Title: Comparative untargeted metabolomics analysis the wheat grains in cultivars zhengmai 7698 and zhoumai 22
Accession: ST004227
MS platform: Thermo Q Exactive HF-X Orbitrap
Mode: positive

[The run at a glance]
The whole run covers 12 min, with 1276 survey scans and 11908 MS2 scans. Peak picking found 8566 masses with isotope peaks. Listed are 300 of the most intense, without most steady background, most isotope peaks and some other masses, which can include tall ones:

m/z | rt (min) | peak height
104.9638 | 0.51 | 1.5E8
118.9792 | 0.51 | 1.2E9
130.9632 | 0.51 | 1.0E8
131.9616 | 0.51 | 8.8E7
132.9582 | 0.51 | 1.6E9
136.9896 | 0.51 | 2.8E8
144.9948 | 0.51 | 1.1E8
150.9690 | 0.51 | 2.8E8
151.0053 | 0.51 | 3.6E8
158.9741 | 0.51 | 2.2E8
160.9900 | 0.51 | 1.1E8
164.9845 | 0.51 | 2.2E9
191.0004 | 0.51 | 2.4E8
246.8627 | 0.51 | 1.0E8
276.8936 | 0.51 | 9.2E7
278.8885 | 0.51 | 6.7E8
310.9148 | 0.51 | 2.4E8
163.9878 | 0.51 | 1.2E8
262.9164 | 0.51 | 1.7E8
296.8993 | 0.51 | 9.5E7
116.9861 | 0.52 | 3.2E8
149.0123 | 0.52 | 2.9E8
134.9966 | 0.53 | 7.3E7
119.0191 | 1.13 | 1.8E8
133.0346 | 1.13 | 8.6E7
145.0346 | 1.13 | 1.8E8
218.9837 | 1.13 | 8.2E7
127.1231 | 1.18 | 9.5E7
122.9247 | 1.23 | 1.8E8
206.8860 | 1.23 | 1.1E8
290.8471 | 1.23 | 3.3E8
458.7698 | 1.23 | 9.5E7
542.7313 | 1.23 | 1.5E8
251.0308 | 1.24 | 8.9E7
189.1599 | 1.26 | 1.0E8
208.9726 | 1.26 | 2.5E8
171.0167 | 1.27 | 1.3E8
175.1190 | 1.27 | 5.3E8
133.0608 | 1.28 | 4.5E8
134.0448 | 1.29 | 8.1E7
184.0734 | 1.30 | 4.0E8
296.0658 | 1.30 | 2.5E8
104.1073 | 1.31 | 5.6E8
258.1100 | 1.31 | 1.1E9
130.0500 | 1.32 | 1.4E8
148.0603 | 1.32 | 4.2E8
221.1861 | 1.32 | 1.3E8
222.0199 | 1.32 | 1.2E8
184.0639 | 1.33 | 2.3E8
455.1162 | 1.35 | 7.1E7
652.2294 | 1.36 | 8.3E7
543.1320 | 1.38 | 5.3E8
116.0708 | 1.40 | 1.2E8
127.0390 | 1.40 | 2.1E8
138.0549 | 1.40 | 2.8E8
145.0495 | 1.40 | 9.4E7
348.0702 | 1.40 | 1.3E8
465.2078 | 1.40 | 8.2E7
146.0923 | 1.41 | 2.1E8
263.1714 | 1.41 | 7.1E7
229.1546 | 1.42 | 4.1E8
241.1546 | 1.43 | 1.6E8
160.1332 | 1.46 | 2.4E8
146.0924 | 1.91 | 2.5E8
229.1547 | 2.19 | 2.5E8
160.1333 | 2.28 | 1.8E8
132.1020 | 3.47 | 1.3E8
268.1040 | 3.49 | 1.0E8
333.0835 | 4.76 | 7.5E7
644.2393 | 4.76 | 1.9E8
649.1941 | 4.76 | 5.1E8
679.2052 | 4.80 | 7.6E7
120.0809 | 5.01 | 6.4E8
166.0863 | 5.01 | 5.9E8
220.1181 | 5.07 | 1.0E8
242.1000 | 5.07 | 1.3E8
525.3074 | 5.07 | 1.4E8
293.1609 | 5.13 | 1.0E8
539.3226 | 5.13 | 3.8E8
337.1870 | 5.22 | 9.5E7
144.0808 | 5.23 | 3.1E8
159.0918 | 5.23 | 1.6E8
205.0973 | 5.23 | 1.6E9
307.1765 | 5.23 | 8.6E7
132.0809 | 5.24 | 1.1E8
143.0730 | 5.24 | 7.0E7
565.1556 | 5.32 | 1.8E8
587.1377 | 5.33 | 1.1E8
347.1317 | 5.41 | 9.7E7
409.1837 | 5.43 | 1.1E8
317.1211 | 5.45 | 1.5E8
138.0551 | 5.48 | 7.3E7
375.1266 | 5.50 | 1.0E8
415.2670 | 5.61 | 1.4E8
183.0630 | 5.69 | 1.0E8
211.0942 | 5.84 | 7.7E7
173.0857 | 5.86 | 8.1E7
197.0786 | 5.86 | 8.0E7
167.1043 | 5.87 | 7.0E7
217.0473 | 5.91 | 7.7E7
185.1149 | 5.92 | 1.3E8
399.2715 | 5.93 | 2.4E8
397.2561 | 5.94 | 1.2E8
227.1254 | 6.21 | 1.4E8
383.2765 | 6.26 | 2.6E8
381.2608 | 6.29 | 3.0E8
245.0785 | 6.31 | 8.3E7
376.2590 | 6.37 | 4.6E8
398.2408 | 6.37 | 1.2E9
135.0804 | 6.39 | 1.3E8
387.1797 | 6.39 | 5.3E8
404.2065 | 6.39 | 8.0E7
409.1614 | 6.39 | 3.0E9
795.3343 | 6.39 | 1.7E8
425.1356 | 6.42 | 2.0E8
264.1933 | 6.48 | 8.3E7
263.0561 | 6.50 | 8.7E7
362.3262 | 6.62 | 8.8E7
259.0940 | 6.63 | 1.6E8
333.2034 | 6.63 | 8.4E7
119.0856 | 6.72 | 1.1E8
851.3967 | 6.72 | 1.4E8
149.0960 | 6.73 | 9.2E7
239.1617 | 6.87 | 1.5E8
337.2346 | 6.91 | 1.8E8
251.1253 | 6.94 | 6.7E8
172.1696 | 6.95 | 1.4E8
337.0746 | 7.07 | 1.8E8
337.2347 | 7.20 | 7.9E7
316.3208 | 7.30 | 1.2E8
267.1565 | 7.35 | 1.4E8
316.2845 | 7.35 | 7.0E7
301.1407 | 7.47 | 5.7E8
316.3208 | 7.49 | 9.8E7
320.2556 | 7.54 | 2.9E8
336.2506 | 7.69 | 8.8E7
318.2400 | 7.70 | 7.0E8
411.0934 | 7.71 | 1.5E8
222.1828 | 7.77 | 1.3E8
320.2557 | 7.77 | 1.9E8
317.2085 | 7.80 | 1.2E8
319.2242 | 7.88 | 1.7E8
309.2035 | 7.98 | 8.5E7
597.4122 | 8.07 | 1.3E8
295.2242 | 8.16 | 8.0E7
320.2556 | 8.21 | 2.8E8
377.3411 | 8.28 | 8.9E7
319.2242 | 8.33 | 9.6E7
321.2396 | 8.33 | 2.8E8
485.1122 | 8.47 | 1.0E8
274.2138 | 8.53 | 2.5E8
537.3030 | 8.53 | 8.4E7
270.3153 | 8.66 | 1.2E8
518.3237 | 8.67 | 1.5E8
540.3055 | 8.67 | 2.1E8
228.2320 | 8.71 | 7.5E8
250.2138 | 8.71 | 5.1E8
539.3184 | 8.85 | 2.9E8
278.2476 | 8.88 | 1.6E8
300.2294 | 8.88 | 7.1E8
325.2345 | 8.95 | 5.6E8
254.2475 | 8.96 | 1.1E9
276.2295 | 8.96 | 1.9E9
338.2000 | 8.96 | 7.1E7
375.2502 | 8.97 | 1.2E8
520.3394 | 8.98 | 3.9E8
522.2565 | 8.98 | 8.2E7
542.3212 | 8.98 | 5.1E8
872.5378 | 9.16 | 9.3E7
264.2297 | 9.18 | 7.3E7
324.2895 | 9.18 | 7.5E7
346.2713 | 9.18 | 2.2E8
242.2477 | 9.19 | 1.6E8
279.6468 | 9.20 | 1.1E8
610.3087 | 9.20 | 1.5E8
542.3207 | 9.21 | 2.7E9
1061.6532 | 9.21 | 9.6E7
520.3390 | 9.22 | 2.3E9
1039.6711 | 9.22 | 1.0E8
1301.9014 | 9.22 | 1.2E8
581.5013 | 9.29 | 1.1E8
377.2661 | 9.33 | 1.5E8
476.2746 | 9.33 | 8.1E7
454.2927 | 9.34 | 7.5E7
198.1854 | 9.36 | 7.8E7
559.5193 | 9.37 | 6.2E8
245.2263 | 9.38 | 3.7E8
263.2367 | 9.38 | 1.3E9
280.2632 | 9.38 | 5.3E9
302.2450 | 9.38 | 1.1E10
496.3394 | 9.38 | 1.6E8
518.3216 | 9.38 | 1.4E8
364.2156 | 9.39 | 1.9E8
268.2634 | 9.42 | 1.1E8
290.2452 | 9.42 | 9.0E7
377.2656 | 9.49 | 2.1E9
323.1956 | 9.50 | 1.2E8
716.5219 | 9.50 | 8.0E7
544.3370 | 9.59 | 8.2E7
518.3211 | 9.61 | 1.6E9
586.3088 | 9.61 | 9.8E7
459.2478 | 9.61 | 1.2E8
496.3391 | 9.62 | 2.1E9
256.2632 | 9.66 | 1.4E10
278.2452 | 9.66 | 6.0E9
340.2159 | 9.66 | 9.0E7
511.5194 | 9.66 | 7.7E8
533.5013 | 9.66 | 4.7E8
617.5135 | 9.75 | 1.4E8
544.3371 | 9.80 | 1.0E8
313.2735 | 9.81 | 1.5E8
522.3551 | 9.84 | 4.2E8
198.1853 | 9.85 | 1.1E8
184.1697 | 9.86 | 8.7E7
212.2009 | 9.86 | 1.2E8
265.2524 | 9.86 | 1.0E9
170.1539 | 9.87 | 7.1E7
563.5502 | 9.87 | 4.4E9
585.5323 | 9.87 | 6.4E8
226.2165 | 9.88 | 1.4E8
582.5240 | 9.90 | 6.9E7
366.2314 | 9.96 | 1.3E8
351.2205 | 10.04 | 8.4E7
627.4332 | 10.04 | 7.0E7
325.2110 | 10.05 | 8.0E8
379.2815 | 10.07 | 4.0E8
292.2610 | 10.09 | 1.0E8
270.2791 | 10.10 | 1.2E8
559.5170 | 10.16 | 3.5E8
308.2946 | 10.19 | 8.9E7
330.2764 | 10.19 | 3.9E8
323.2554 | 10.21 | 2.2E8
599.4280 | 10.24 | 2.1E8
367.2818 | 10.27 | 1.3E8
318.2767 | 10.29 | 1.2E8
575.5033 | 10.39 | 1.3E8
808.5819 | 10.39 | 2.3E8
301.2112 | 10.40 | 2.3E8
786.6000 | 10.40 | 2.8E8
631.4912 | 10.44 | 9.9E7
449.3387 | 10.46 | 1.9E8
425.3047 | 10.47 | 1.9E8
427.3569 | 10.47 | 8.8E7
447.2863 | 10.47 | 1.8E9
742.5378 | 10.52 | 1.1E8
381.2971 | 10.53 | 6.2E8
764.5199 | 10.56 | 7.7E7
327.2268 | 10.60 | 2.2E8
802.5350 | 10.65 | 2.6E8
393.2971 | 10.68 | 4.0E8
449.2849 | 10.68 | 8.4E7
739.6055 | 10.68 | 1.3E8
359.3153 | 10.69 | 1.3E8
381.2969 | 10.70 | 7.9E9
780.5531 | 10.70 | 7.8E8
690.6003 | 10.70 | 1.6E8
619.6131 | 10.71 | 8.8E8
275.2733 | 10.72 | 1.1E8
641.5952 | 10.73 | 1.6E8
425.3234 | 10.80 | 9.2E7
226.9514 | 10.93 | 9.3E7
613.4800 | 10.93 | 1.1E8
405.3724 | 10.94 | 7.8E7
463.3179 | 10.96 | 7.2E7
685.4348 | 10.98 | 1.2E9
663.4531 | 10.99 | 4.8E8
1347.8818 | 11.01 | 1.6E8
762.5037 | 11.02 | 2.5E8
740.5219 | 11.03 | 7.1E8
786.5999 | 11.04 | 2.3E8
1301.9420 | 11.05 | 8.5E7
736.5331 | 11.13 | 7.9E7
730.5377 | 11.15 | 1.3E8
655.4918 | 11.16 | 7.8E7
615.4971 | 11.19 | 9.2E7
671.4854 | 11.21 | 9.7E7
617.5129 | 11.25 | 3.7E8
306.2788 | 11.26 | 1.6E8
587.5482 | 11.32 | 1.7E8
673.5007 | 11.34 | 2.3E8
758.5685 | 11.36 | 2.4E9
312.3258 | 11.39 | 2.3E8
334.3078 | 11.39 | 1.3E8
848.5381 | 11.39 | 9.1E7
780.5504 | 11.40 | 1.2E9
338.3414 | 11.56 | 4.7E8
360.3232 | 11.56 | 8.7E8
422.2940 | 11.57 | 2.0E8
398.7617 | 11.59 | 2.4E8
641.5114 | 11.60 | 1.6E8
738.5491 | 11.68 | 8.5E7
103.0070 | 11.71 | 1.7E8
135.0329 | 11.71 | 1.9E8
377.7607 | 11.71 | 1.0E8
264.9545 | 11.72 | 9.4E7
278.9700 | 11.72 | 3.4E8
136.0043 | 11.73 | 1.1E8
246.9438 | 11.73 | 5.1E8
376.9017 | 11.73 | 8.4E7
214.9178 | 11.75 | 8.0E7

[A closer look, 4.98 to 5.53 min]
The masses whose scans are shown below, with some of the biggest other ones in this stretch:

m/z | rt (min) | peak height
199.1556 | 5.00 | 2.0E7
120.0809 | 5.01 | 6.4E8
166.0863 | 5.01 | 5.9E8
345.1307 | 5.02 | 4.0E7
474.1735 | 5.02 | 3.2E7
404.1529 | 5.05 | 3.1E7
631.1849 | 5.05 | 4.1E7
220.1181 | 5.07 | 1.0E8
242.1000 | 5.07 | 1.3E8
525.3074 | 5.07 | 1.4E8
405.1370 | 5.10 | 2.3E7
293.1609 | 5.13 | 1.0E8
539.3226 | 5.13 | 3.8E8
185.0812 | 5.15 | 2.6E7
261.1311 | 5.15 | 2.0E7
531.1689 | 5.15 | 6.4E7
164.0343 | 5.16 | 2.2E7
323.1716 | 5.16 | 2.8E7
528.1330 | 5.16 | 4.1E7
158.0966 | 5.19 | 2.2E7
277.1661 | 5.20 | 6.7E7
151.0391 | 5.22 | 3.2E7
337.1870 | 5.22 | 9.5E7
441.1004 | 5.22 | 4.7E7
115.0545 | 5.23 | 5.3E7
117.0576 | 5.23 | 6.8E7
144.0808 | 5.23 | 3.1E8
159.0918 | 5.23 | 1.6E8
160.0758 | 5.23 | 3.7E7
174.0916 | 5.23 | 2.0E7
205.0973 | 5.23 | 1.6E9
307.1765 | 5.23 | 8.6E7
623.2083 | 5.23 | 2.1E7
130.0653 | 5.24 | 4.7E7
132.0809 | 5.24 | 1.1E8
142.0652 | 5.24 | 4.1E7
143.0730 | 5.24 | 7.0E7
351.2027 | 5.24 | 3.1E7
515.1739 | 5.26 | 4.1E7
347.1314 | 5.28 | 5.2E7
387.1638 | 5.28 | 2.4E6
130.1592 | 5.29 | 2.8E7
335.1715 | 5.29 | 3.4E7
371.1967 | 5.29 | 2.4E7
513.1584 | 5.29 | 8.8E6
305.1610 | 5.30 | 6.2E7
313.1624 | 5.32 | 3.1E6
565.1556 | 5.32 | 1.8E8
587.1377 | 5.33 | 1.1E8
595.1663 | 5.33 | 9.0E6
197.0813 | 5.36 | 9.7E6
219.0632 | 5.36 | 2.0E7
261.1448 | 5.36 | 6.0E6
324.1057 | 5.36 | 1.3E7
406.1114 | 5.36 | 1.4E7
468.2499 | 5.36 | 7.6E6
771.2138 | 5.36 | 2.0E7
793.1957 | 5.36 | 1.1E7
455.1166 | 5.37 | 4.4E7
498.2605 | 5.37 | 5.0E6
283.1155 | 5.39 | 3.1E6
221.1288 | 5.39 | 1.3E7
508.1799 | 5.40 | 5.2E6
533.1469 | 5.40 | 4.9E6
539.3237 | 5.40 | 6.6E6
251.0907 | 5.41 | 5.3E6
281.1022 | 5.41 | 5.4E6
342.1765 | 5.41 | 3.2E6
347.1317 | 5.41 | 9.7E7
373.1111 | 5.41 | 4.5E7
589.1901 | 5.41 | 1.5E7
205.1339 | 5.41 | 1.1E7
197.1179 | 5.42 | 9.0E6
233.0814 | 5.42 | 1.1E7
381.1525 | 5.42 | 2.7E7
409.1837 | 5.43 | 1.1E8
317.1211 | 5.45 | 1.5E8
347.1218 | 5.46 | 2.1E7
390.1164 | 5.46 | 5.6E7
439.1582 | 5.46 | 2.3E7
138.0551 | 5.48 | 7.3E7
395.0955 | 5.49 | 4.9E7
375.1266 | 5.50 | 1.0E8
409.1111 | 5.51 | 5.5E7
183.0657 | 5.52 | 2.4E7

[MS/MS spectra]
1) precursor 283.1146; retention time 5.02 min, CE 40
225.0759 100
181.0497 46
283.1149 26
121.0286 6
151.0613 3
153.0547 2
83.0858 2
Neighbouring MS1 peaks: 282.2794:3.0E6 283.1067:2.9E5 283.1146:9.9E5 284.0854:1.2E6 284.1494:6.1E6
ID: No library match. No confident formula. The spectrum may be mixed.

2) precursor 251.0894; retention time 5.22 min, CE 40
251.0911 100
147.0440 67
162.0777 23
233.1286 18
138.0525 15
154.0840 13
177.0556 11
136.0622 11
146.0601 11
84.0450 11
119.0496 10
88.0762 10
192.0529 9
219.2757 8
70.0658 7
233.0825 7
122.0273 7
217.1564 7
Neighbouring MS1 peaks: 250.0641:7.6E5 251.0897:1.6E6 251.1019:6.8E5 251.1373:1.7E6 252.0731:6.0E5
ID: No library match. No confident formula. By mass alone: 136.0622 C5H6N5+, 88.0762 C4H10NO+, 84.0450 C4H6NO+, 70.0658 C4H8N+. The spectrum may be mixed.

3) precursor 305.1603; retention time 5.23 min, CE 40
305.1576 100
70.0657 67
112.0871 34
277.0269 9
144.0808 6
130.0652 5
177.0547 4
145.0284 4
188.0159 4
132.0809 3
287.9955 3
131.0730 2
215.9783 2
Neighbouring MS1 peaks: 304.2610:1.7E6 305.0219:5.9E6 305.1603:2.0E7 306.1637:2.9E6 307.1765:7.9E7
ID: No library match. Tentative formulas, best first: C15H21N4O3+ 0.62. If right, neutral C15H20N4O3, [M+H]+. Under C15H21N4O3+: assigned ions: 177.0547 C10H9O3+, 145.0284 C9H5O2+, 144.0808 C10H10N+, 132.0809 C9H10N+, 130.0652 C9H8N+, 112.0871 C5H10N3+, 70.0657 C4H8N+.

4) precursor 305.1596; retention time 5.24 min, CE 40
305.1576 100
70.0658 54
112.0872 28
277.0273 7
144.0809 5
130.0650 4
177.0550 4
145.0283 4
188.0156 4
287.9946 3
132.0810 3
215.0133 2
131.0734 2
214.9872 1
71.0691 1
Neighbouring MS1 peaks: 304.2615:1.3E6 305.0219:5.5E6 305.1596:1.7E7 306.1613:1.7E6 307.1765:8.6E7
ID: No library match. Tentative formulas, best first: C15H21N4O3+ 0.09. By mass alone: 144.0809 C10H10N+, 132.0810 C9H10N+, 130.0650 C9H8N+, 112.0872 C5H10N3+, 70.0658 C4H8N+.

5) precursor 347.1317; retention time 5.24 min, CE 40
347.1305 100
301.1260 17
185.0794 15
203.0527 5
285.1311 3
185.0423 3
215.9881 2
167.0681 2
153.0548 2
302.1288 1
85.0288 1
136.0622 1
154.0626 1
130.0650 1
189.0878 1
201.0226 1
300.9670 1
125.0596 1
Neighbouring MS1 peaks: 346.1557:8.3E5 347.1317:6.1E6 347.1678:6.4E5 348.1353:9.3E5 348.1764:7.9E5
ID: Likely formula C13H24O9 ([M+Na]+, ion C13H24NaO9+).
Peak formulas, by exact mass: 347.1305 precursor; 301.1260 C12H22NaO7+; 285.1311 C12H22NaO6+; 203.0527 C6H12NaO6+; 185.0794 C7H14NaO4+; 185.0423 C6H10NaO5+; 167.0681 C7H12NaO3+; 153.0548 C8H9O3+; 125.0596 C7H9O2+; 85.0288 C4H5O2+

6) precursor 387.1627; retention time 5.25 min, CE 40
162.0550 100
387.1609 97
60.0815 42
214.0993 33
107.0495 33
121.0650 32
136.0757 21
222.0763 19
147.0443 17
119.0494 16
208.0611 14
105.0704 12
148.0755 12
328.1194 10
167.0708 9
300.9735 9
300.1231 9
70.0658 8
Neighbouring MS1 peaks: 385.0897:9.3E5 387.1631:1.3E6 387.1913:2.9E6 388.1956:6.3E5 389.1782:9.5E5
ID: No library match. No confident formula. By mass alone: 121.0650 C8H9O+, 107.0495 C7H7O+, 105.0704 C8H9+, 70.0658 C4H8N+, 60.0815 C3H10N+. The spectrum may be mixed.

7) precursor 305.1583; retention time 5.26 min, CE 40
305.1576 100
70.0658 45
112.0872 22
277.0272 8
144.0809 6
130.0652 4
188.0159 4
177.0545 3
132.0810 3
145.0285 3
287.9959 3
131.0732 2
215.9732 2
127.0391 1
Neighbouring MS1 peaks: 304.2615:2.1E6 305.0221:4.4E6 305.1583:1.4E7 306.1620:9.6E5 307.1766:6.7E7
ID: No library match. No confident formula. By mass alone: 132.0810 C9H10N+, 112.0872 C5H10N3+, 70.0658 C4H8N+.

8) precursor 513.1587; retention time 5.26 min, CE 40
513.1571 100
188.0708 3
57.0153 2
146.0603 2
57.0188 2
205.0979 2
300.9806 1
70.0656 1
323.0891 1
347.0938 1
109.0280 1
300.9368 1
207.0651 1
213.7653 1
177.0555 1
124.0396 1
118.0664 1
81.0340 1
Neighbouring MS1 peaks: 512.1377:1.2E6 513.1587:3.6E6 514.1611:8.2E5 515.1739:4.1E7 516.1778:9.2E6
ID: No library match. No confident formula. By mass alone: 124.0396 C6H6NO2+, 81.0340 C5H5O+, 70.0656 C4H8N+.

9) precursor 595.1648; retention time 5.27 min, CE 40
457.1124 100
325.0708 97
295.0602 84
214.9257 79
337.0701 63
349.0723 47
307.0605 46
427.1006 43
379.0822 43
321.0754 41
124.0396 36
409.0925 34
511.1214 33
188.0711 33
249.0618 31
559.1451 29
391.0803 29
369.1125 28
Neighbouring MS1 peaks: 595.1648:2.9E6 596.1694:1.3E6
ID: C27H30O15, [M+H]+: Vicenin 2 or an isomer (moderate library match). c12oc(-c3ccc(O)cc3)cc(=O)c1c(O)c(C1OC(CO)C(O)C(O)C1O)c(O)c2C1OC(CO)C(O)C(O)C1O Alternative with the same formula: 5,7-dihydroxy-3-(4-hydroxyphenyl)-6,8-bis[3,4,5-trihydroxy-6-(hydroxymethyl)oxan-2-yl]chromen-4-one (O=c1c(-c2ccc(O)cc2)coc2c(C3OC(CO)C(O)C(O)C3O)c(O)c(C3OC(CO)C(O)C(O)C3O)c(O)c12).
Peak formulas, by exact mass: 559.1451 C27H27O13+; 457.1124 C23H21O10+; 337.0701 C19H13O6+; 325.0708 C18H13O6+; 321.0754 C19H13O5+; 307.0605 C18H11O5+; 295.0602 C17H11O5+

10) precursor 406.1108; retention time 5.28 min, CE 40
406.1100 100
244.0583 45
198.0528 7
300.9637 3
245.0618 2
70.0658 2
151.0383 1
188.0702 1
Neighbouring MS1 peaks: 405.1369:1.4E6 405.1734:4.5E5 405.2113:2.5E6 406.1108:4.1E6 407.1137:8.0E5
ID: Likely formula C17H21NO9 ([M+Na]+, ion C17H21NNaO9+).
Peak formulas, by exact mass: 406.1100 precursor; 244.0583 C11H11NNaO4+; 198.0528 C10H9NNaO2+

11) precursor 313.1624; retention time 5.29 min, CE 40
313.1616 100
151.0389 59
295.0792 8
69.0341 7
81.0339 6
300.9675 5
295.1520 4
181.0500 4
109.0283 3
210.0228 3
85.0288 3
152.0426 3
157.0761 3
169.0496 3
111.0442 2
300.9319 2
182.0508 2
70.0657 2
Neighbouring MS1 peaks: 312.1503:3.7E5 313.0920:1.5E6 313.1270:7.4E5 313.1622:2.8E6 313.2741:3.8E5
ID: Likely formula C14H26O6 ([M+Na]+, ion C14H26NaO6+).
Peak formulas, by exact mass: 313.1616 precursor; 295.1520 C14H24NaO5+; 169.0496 C8H9O4+; 151.0389 C8H7O3+; 109.0283 C6H5O2+; 85.0288 C4H5O2+; 81.0339 C5H5O+; 69.0341 C4H5O+

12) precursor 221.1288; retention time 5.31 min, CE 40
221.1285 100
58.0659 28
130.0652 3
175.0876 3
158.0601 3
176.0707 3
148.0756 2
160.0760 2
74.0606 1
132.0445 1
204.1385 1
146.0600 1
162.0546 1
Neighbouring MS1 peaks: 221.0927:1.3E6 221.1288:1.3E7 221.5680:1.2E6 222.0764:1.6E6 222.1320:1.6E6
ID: Likely formula C12H16N2O2 ([M+H]+, ion C12H17N2O2+).
Possible structures for C12H16N2O2 [M+H]+ (probability): 0.46 O=c1cccc2n1CC1CC2CN(CO)C1; 0.03 C[N+]1([O-])CC2CC(C1)c1cccc(=O)n1C2; 0.51 something else
Peak formulas, by exact mass: 221.1285 precursor; 176.0707 C10H10NO2+; 175.0876 C10H11N2O+; 160.0760 C10H10NO+; 158.0601 C10H8NO+; 148.0756 C9H10NO+; 130.0652 C9H8N+; 74.0606 C3H8NO+; 58.0659 C3H8N+

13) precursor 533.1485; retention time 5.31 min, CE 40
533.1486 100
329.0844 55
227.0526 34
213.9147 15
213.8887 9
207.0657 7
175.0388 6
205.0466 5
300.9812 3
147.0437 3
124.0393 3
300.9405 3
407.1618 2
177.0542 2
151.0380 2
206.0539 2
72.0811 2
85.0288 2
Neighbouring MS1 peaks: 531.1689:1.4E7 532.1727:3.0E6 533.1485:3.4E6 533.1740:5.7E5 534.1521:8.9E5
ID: Tentative composition C20H30NaO15+.
Possible structures for C20H30O15 [M+Na]+ (probability): 0.09 CC(=O)OCC1OC(OC2(COC(C)=O)OC(CO)C(O)C2O)C(OC(C)=O)C(OC(C)=O)C1O; 0.07 CC(=O)OCC1OC(OC2(COC(C)=O)OC(CO)C(O)C2O)C(OC(C)=O)C(O)C1OC(C)=O; 0.84 something else
Peak formulas, by exact mass: 533.1486 precursor; 329.0844 C12H18NaO9+; 300.9812 C8H6NaO11+; 227.0526 C8H12NaO6+; 207.0657 C11H11O4+; 177.0542 C10H9O3+; 175.0388 C10H7O3+; 147.0437 C9H7O2+

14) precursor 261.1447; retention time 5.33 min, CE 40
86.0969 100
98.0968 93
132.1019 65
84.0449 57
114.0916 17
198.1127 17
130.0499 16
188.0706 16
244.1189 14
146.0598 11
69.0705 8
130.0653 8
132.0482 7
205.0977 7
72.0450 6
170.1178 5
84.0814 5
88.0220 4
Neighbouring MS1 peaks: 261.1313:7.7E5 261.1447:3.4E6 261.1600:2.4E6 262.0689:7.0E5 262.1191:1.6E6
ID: Level 3: C11H20N2O5 | [M+H]+ | gamma-Glutamylleucine or isomer | O=C(O)C(CC(C)C)NC(=O)CCC(N)C(=O)O.
Peak formulas, by exact mass: 244.1189 C11H18NO5+; 198.1127 C10H16NO3+; 170.1178 C9H16NO2+; 132.1019 C6H14NO2+; 130.0499 C5H8NO3+; 86.0969 C5H12N+; 84.0449 C4H6NO+

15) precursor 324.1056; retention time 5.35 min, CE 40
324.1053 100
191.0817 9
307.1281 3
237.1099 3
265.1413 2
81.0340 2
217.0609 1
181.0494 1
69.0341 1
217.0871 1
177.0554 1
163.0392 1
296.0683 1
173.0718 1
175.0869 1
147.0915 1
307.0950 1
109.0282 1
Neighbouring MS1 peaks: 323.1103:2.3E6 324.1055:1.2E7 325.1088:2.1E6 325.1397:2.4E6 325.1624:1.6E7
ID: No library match. No confident formula. By mass alone: 147.0915 C9H11N2+, 81.0340 C5H5O+, 69.0341 C4H5O+.

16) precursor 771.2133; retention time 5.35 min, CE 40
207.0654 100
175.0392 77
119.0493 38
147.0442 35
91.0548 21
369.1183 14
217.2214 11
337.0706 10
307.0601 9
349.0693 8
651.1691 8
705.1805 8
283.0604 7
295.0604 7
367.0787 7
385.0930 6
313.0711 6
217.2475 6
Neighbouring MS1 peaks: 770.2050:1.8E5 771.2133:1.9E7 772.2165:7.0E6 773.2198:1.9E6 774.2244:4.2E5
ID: Ion formula C37H39O18+; adduct and structure open. Class: Flavonoids.
Peak formulas, by exact mass: 705.1805 C36H33O15+; 385.0930 C20H17O8+; 369.1183 C17H21O9+; 337.0706 C19H13O6+; 313.0711 C17H13O6+; 307.0601 C18H11O5+; 295.0604 C17H11O5+; 283.0604 C16H11O5+; 207.0654 C11H11O4+; 175.0392 C10H7O3+; 147.0442 C9H7O2+; 119.0493 C8H7O+; 91.0548 C7H7+

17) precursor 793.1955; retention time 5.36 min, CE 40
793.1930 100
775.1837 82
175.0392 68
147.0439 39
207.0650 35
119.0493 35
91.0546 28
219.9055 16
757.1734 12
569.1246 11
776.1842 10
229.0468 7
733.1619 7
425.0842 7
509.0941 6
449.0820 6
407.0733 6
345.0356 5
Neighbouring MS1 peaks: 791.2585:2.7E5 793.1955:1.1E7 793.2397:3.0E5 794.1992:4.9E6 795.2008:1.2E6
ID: [M+Na]+ of C37H38O18; a weak lead is COc1cc(C=CC(=O)OC2C(c3c(O)c(C4OCC(O)C(O)C4O)c(O)c4c(=O)cc(-c5ccc(O)cc5)oc34)OC(CO)C(O)C2O)cc(OC)c1O or something close to it. Class: Flavonoids.
Peak formulas, by exact mass: 793.1930 precursor; 775.1837 C37H36NaO17+; 425.0842 C20H18NaO9+; 229.0468 C11H10NaO4+; 207.0650 C11H11O4+; 175.0392 C10H7O3+; 147.0439 C9H7O2+; 119.0493 C8H7O+; 91.0546 C7H7+

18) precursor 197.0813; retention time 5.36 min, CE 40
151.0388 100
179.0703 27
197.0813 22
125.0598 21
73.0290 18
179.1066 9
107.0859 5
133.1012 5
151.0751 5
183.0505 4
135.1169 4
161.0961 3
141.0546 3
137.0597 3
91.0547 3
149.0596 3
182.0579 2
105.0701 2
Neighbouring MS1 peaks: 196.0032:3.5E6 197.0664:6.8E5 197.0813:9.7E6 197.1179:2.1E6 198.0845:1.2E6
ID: Ion formula C10H13O4+; adduct and structure open. Class: Organooxygen compounds.
Peak formulas, by exact mass: 197.0813 precursor; 179.0703 C10H11O3+; 151.0751 C9H11O2+; 151.0388 C8H7O3+; 125.0598 C7H9O2+; 107.0859 C8H11+; 73.0290 C3H5O2+

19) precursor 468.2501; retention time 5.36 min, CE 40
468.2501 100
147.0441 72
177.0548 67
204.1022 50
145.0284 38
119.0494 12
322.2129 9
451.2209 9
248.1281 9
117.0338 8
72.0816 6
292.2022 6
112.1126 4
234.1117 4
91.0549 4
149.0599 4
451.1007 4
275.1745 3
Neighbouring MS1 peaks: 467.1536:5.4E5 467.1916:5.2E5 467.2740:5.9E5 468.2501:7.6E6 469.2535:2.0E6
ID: Ion formula C26H34N3O5+; adduct and structure open. Class: Cinnamic acids and derivatives.
Peak formulas, by exact mass: 468.2501 precursor; 322.2129 C17H28N3O3+; 292.2022 C16H26N3O2+; 248.1281 C14H18NO3+; 204.1022 C12H14NO2+; 177.0548 C10H9O3+; 149.0599 C9H9O2+; 147.0441 C9H7O2+; 145.0284 C9H5O2+; 119.0494 C8H7O+; 117.0338 C8H5O+; 112.1126 C7H14N+; 91.0549 C7H7+; 72.0816 C4H10N+

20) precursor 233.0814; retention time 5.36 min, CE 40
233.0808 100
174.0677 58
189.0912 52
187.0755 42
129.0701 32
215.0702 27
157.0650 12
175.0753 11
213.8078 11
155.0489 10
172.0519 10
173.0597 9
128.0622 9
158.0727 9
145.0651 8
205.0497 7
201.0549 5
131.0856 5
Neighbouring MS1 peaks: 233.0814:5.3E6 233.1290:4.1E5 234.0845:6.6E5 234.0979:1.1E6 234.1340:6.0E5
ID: Ion formula C13H13O4+; adduct and structure open.
Peak formulas, by exact mass: 233.0808 precursor; 215.0702 C13H11O3+; 205.0497 C11H9O4+; 201.0549 C12H9O3+; 189.0912 C12H13O2+; 187.0755 C12H11O2+; 175.0753 C11H11O2+; 174.0677 C11H10O2+•; 173.0597 C11H9O2+; 172.0519 C11H8O2+•; 158.0727 C11H10O+•; 157.0650 C11H9O+; 155.0489 C11H7O+; 145.0651 C10H9O+; 131.0856 C10H11+; 129.0701 C10H9+; 128.0622 C10H8+•

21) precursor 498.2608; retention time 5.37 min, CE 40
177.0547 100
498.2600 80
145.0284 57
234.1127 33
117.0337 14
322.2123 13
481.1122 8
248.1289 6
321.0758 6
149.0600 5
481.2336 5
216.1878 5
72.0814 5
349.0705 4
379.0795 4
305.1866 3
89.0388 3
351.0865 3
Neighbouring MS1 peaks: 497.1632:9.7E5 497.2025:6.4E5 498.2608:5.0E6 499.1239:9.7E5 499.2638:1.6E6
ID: Formula C27H35N3O6, ion [M+H]+. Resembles Di-feruloyl-spermidine (COc1cc(C=CC(=O)NCCCCNCCCNC(=O)C=Cc2ccc(O)c(OC)c2)ccc1O) but not peak for peak; possibly an isomer.
Peak formulas, by exact mass: 498.2600 precursor; 322.2123 C17H28N3O3+; 305.1866 C17H25N2O3+; 234.1127 C13H16NO3+; 177.0547 C10H9O3+; 145.0284 C9H5O2+

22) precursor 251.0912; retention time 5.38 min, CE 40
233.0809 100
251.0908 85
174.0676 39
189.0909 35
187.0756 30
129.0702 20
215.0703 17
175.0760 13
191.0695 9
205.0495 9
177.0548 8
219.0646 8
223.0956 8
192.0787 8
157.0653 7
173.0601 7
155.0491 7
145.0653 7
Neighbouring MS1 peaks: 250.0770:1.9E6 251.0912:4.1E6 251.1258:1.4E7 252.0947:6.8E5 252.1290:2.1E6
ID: Likely formula C13H14O5 ([M+H]+, ion C13H15O5+).
Possible structures for C13H14O5 [M+H]+ (probability): 0.06 Citrinin, CC1=C2C(=COC(C)C2C)C(=O)C(C(=O)O)=C1O; 0.04 Clearanol H, C=C1OC(=O)c2c(O)cc(OC)c(CO)c2C1C; 0.90 something else
Peak formulas, by exact mass: 251.0908 precursor; 233.0809 C13H13O4+; 215.0703 C13H11O3+; 205.0495 C11H9O4+; 189.0909 C12H13O2+; 187.0756 C12H11O2+; 177.0548 C10H9O3+; 175.0760 C11H11O2+; 174.0676 C11H10O2+•; 173.0601 C11H9O2+; 157.0653 C11H9O+; 155.0491 C11H7O+; 145.0653 C10H9O+; 129.0702 C10H9+

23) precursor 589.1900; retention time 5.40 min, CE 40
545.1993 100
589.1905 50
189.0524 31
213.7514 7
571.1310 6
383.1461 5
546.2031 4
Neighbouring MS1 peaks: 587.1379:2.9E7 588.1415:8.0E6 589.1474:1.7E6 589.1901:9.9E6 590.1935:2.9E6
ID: Likely formula C27H34O13 ([M+Na]+, ion C27H34NaO13+).
Peak formulas, by exact mass: 589.1905 precursor; 545.1993 C26H34NaO11+; 383.1461 C20H24NaO6+; 189.0524 C9H10NaO3+

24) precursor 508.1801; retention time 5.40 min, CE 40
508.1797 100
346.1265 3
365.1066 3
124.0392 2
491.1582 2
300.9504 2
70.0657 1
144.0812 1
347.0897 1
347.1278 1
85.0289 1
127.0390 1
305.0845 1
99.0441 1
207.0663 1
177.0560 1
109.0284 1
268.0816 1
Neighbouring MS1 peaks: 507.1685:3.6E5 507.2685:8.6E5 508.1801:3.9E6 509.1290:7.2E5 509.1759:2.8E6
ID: Likely formula C22H31NO11 ([M+Na]+, ion C22H31NNaO11+).
Possible structures for C22H31NO11 [M+Na]+ (probability): 0.15 OCC1OC(OCC2OC(OCCc3c[nH]c4ccccc34)C(O)C(O)C2O)C(O)C(O)C1O (in silico); 0.03 OCC1OC(OC2C(CO)OC(OCCc3c[nH]c4ccccc34)C(O)C2O)C(O)C(O)C1O (in silico); 0.82 something else
Peak formulas, by exact mass: 508.1797 precursor; 365.1066 C12H22NaO11+; 346.1265 C16H21NNaO6+; 305.0845 C10H18NaO9+; 268.0816 C12H14NO6+; 207.0663 C11H11O4+; 177.0560 C10H9O3+; 144.0812 C10H10N+; 127.0390 C6H7O3+; 124.0392 C6H6NO2+; 109.0284 C6H5O2+; 99.0441 C5H7O2+; 85.0289 C4H5O2+; 70.0657 C4H8N+

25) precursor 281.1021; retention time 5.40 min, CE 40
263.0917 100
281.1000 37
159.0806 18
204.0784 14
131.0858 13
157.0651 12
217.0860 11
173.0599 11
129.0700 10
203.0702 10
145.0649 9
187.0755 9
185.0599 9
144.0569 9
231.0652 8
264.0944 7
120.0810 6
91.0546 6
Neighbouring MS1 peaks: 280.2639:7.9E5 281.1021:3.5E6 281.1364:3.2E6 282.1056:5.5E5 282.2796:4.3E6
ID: Likely formula C14H16O6 ([M+H]+, ion C14H17O6+).
Peak formulas, by exact mass: 281.1000 precursor; 263.0917 C14H15O5+; 231.0652 C13H11O4+; 217.0860 C13H13O3+; 204.0784 C12H12O3+•; 203.0702 C12H11O3+; 187.0755 C12H11O2+; 185.0599 C12H9O2+; 173.0599 C11H9O2+; 159.0806 C11H11O+; 157.0651 C11H9O+; 145.0649 C10H9O+; 131.0858 C10H11+; 129.0700 C10H9+; 91.0546 C7H7+

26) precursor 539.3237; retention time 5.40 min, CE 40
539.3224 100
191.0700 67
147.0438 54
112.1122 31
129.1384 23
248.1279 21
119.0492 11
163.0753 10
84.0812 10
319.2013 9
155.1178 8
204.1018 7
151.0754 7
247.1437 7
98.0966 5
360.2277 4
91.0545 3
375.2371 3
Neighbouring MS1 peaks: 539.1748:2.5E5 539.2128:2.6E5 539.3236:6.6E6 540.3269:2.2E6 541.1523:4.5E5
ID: Likely formula C30H42N4O5 ([M+H]+, ion C30H43N4O5+).
Possible structures for C30H42N4O5 [M+H]+ (probability): 0.13 COc1ccc(C=CC(=O)N2CCCCNCCCNC(c3ccc(O)cc3)CC(=O)NCCC2)cc1OC (in silico); 0.87 something else
Peak formulas, by exact mass: 539.3224 precursor; 360.2277 C20H30N3O3+; 319.2013 C18H27N2O3+; 248.1279 C14H18NO3+; 247.1437 C14H19N2O2+; 204.1018 C12H14NO2+; 191.0700 C11H11O3+; 163.0753 C10H11O2+; 155.1178 C8H15N2O+; 151.0754 C9H11O2+; 147.0438 C9H7O2+; 129.1384 C7H17N2+; 119.0492 C8H7O+; 112.1122 C7H14N+; 98.0966 C6H12N+; 91.0545 C7H7+; 84.0812 C5H10N+

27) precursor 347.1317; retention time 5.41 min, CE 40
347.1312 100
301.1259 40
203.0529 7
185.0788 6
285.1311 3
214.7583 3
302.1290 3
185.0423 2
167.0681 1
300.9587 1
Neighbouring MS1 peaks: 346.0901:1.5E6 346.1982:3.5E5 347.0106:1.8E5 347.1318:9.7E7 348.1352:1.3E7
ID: Likely formula C13H24O9 ([M+Na]+, ion C13H24NaO9+).
Possible structures for C13H24O9 [M+Na]+ (probability): 0.11 O=C(O)C(O)CCCCCOC1OC(CO)C(O)C(O)C1O (in silico); 0.89 something else
Peak formulas, by exact mass: 347.1312 precursor; 301.1259 C12H22NaO7+; 285.1311 C12H22NaO6+; 203.0529 C6H12NaO6+; 185.0788 C7H14NaO4+; 185.0423 C6H10NaO5+

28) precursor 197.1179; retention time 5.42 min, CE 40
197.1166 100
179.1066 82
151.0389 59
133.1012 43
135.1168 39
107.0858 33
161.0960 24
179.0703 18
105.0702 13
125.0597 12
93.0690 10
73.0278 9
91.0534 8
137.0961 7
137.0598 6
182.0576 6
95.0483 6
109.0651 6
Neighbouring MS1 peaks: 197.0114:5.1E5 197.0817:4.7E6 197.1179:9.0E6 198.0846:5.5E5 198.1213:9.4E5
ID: Ion formula C11H17O3+; adduct and structure open.
Possible structures for C11H16O3 [M+H]+ (probability): 0.19 Loliolide, CC1(C)CC(O)CC2(C)OC(=O)C=C12; 0.81 something else
Peak formulas, by exact mass: 197.1166 precursor; 179.1066 C11H15O2+; 161.0960 C11H13O+; 137.0961 C9H13O+; 137.0598 C8H9O2+; 135.1168 C10H15+; 133.1012 C10H13+; 125.0597 C7H9O2+; 109.0651 C7H9O+; 107.0858 C8H11+; 105.0702 C8H9+; 73.0278 C3H5O2+

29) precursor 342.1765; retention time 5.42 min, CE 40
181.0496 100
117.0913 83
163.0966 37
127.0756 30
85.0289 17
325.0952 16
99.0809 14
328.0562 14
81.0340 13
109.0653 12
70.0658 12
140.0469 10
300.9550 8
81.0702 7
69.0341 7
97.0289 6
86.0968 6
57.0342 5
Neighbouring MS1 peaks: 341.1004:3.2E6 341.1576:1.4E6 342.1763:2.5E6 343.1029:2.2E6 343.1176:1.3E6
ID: Appears at about the same time as scan 27, and the two masses fit one molecule, C13H24O9, as [M+Na]+ there and [M+NH4]+ here. So this ion is probably C13H28NO9+.
Peak formulas, by exact mass: 181.0496 C9H9O4+; 163.0966 C7H15O4+; 127.0756 C7H11O2+; 117.0913 C6H13O2+; 109.0653 C7H9O+; 99.0809 C6H11O+; 97.0289 C5H5O2+; 85.0289 C4H5O2+; 81.0702 C6H9+; 81.0340 C5H5O+; 69.0341 C4H5O+; 57.0342 C3H5O+

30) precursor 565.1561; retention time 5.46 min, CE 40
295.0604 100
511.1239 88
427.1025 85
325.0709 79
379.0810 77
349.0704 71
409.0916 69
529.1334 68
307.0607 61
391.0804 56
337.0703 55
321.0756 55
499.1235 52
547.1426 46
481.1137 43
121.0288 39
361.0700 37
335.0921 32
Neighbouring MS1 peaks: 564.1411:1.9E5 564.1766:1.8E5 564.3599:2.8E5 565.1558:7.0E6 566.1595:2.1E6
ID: Level 2: Isoschaftoside | C26H28O14 | [M+H]+ | c1(O)c(C2OCC(O)C(O)C2O)c(O)c(C2OC(CO)C(O)C(O)C2O)c2oc(-c3ccc(O)cc3)cc(=O)c12 The spectrum does not separate it from Schaftoside (O=c1cc(-c2ccc(O)cc2)oc2c(C3OCC(O)C(O)C3O)c(O)c(C3OC(CO)C(O)C(O)C3O)c(O)c12).
Peak formulas, by exact mass: 529.1334 C26H25O12+; 511.1239 C26H23O11+; 499.1235 C25H23O11+; 481.1137 C25H21O10+; 427.1025 C22H19O9+; 337.0703 C19H13O6+; 335.0921 C20H15O5+; 325.0709 C18H13O6+; 321.0756 C19H13O5+; 307.0607 C18H11O5+; 295.0604 C17H11O5+; 121.0288 C7H5O2+

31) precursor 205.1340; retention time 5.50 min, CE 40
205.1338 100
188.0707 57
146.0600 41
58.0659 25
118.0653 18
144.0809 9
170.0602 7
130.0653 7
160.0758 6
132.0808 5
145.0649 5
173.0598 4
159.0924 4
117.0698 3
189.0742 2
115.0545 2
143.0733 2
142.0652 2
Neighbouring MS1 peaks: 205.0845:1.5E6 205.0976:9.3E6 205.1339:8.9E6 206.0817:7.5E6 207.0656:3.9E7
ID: Neutral formula C12H16N2O ([M+H]+); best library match Psilocin, SMILES CN(C)CCc1c[nH]c2cccc(O)c12. Class: Organoheterocyclic compounds > Indoles and derivatives.
Peak formulas, by exact mass: 205.1338 precursor; 160.0758 C10H10NO+; 159.0924 C10H11N2+; 146.0600 C9H8NO+ (*Cc1c[nH]c2cccc(O)c12); 144.0809 C10H10N+; 142.0652 C10H8N+; 132.0808 C9H10N+; 130.0653 C9H8N+ indolylmethyl (quinolinium); 118.0653 C8H8N+; 117.0698 C9H9+; 115.0545 C9H7+; 58.0659 C3H8N+ dimethyliminium

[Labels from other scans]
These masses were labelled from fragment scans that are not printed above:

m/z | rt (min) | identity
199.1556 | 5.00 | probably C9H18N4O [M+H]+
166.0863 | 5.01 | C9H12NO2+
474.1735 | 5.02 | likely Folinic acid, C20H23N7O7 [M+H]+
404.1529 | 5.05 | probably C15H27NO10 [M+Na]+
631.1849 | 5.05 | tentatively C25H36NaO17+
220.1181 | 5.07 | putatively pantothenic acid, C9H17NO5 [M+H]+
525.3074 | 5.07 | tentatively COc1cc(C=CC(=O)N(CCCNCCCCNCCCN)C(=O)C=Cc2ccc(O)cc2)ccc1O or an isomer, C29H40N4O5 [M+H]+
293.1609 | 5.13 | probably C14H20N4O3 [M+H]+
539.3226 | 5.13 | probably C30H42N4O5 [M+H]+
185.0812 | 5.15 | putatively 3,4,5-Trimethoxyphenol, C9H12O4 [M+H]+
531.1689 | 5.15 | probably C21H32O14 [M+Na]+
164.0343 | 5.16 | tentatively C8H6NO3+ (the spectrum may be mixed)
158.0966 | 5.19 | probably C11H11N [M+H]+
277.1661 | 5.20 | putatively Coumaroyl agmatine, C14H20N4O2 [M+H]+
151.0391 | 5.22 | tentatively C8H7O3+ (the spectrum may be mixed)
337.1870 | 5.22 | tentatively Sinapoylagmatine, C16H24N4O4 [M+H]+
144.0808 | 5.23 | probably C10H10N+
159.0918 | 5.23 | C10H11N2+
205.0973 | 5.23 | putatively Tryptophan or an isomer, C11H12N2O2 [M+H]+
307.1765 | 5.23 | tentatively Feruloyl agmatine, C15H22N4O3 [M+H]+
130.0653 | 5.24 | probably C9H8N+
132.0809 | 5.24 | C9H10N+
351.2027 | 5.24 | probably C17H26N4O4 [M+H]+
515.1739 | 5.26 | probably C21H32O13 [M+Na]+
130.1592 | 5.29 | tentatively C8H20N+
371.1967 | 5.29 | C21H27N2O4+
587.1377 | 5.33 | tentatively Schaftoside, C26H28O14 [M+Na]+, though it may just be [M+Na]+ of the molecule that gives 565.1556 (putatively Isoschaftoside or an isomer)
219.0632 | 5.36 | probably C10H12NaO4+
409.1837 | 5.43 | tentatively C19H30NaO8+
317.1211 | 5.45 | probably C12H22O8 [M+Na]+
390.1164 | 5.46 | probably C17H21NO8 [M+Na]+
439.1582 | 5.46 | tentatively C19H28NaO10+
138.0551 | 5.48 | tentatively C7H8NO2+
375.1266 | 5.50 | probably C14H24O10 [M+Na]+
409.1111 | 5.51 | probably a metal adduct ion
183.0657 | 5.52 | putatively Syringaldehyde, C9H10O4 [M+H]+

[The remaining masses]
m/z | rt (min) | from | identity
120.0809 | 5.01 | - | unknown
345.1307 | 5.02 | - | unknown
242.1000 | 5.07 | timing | probably [M+Na]+ of the molecule that gives 220.1181 (putatively pantothenic acid)
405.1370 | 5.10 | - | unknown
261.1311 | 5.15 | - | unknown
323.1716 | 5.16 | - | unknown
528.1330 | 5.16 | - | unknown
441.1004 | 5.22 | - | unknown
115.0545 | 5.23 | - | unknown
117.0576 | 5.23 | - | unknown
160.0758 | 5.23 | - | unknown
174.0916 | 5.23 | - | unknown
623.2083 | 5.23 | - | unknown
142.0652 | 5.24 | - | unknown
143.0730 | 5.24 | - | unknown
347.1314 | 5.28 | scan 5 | probably C13H24O9 [M+Na]+
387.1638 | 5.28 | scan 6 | unknown
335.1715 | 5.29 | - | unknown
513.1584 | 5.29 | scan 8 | unknown
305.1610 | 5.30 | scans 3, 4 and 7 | unknown
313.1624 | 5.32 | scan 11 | probably C14H26O6 [M+Na]+
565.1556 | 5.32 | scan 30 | putatively Isoschaftoside or an isomer, C26H28O14 [M+H]+
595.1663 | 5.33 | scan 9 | tentatively Vicenin 2 or an isomer, C27H30O15 [M+H]+
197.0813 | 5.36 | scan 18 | C10H13O4+
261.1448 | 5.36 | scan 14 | tentatively gamma-Glutamylleucine or an isomer, C11H20N2O5 [M+H]+
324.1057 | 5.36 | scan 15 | unknown
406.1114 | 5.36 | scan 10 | probably C17H21NO9 [M+Na]+
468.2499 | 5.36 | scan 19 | C26H34N3O5+
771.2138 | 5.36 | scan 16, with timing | probably [M+H]+ of the molecule that gives 793.1957 (C37H38O18)
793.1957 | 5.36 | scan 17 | tentatively COc1cc(C=CC(=O)OC2C(c3c(O)c(C4OCC(O)C(O)C4O)c(O)c4c(=O)cc(-c5ccc(O)cc5)oc34)OC(CO)C(O)C2O)cc(OC)c1O or an isomer, C37H38O18 [M+Na]+
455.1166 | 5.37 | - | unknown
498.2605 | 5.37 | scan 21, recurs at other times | tentatively Di-feruloyl-spermidine or an isomer, C27H35N3O6 [M+H]+ (perhaps background, or a peak's tail)
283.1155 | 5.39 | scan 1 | unknown
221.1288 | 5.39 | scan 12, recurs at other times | probably C12H16N2O2 [M+H]+ (perhaps background, or a peak's tail)
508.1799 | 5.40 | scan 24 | probably C22H31NO11 [M+Na]+
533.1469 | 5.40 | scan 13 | tentatively C20H30NaO15+
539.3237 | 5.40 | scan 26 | probably C30H42N4O5 [M+H]+
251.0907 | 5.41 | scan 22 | probably C13H14O5 [M+H]+
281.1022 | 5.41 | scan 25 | probably C14H16O6 [M+H]+
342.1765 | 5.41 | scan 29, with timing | probably [M+NH4]+ of the molecule that gives 347.1317 (C13H24O9)
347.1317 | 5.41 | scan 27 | probably C13H24O9 [M+Na]+
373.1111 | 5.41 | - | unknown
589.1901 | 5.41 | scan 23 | probably C27H34O13 [M+Na]+
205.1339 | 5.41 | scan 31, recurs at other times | putatively Psilocin, C12H16N2O [M+H]+ (perhaps background, or a peak's tail)
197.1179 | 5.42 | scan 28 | C11H17O3+
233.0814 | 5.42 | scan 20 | C13H13O4+
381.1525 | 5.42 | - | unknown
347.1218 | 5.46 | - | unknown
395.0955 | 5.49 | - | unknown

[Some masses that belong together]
- At 5.07 min, 2 masses probably come from one molecule, putatively pantothenic acid (C9H17NO5): 220.1181 [M+H]+ and 242.1000 [M+Na]+.
- At 5.36 min, 2 masses probably come from one molecule, tentatively COc1cc(C=CC(=O)OC2C(c3c(O)c(C4OCC(O)C(O)C4O)c(O)c4c(=O)cc(-c5ccc(O)cc5)oc34)OC(CO)C(O)C2O)cc(OC)c1O or an isomer (C37H38O18): 793.1957 [M+Na]+ and 771.2138 [M+H]+.
- At 5.41 min, 2 masses probably come from one molecule, C13H24O9: 347.1317 [M+Na]+ and 342.1765 [M+NH4]+.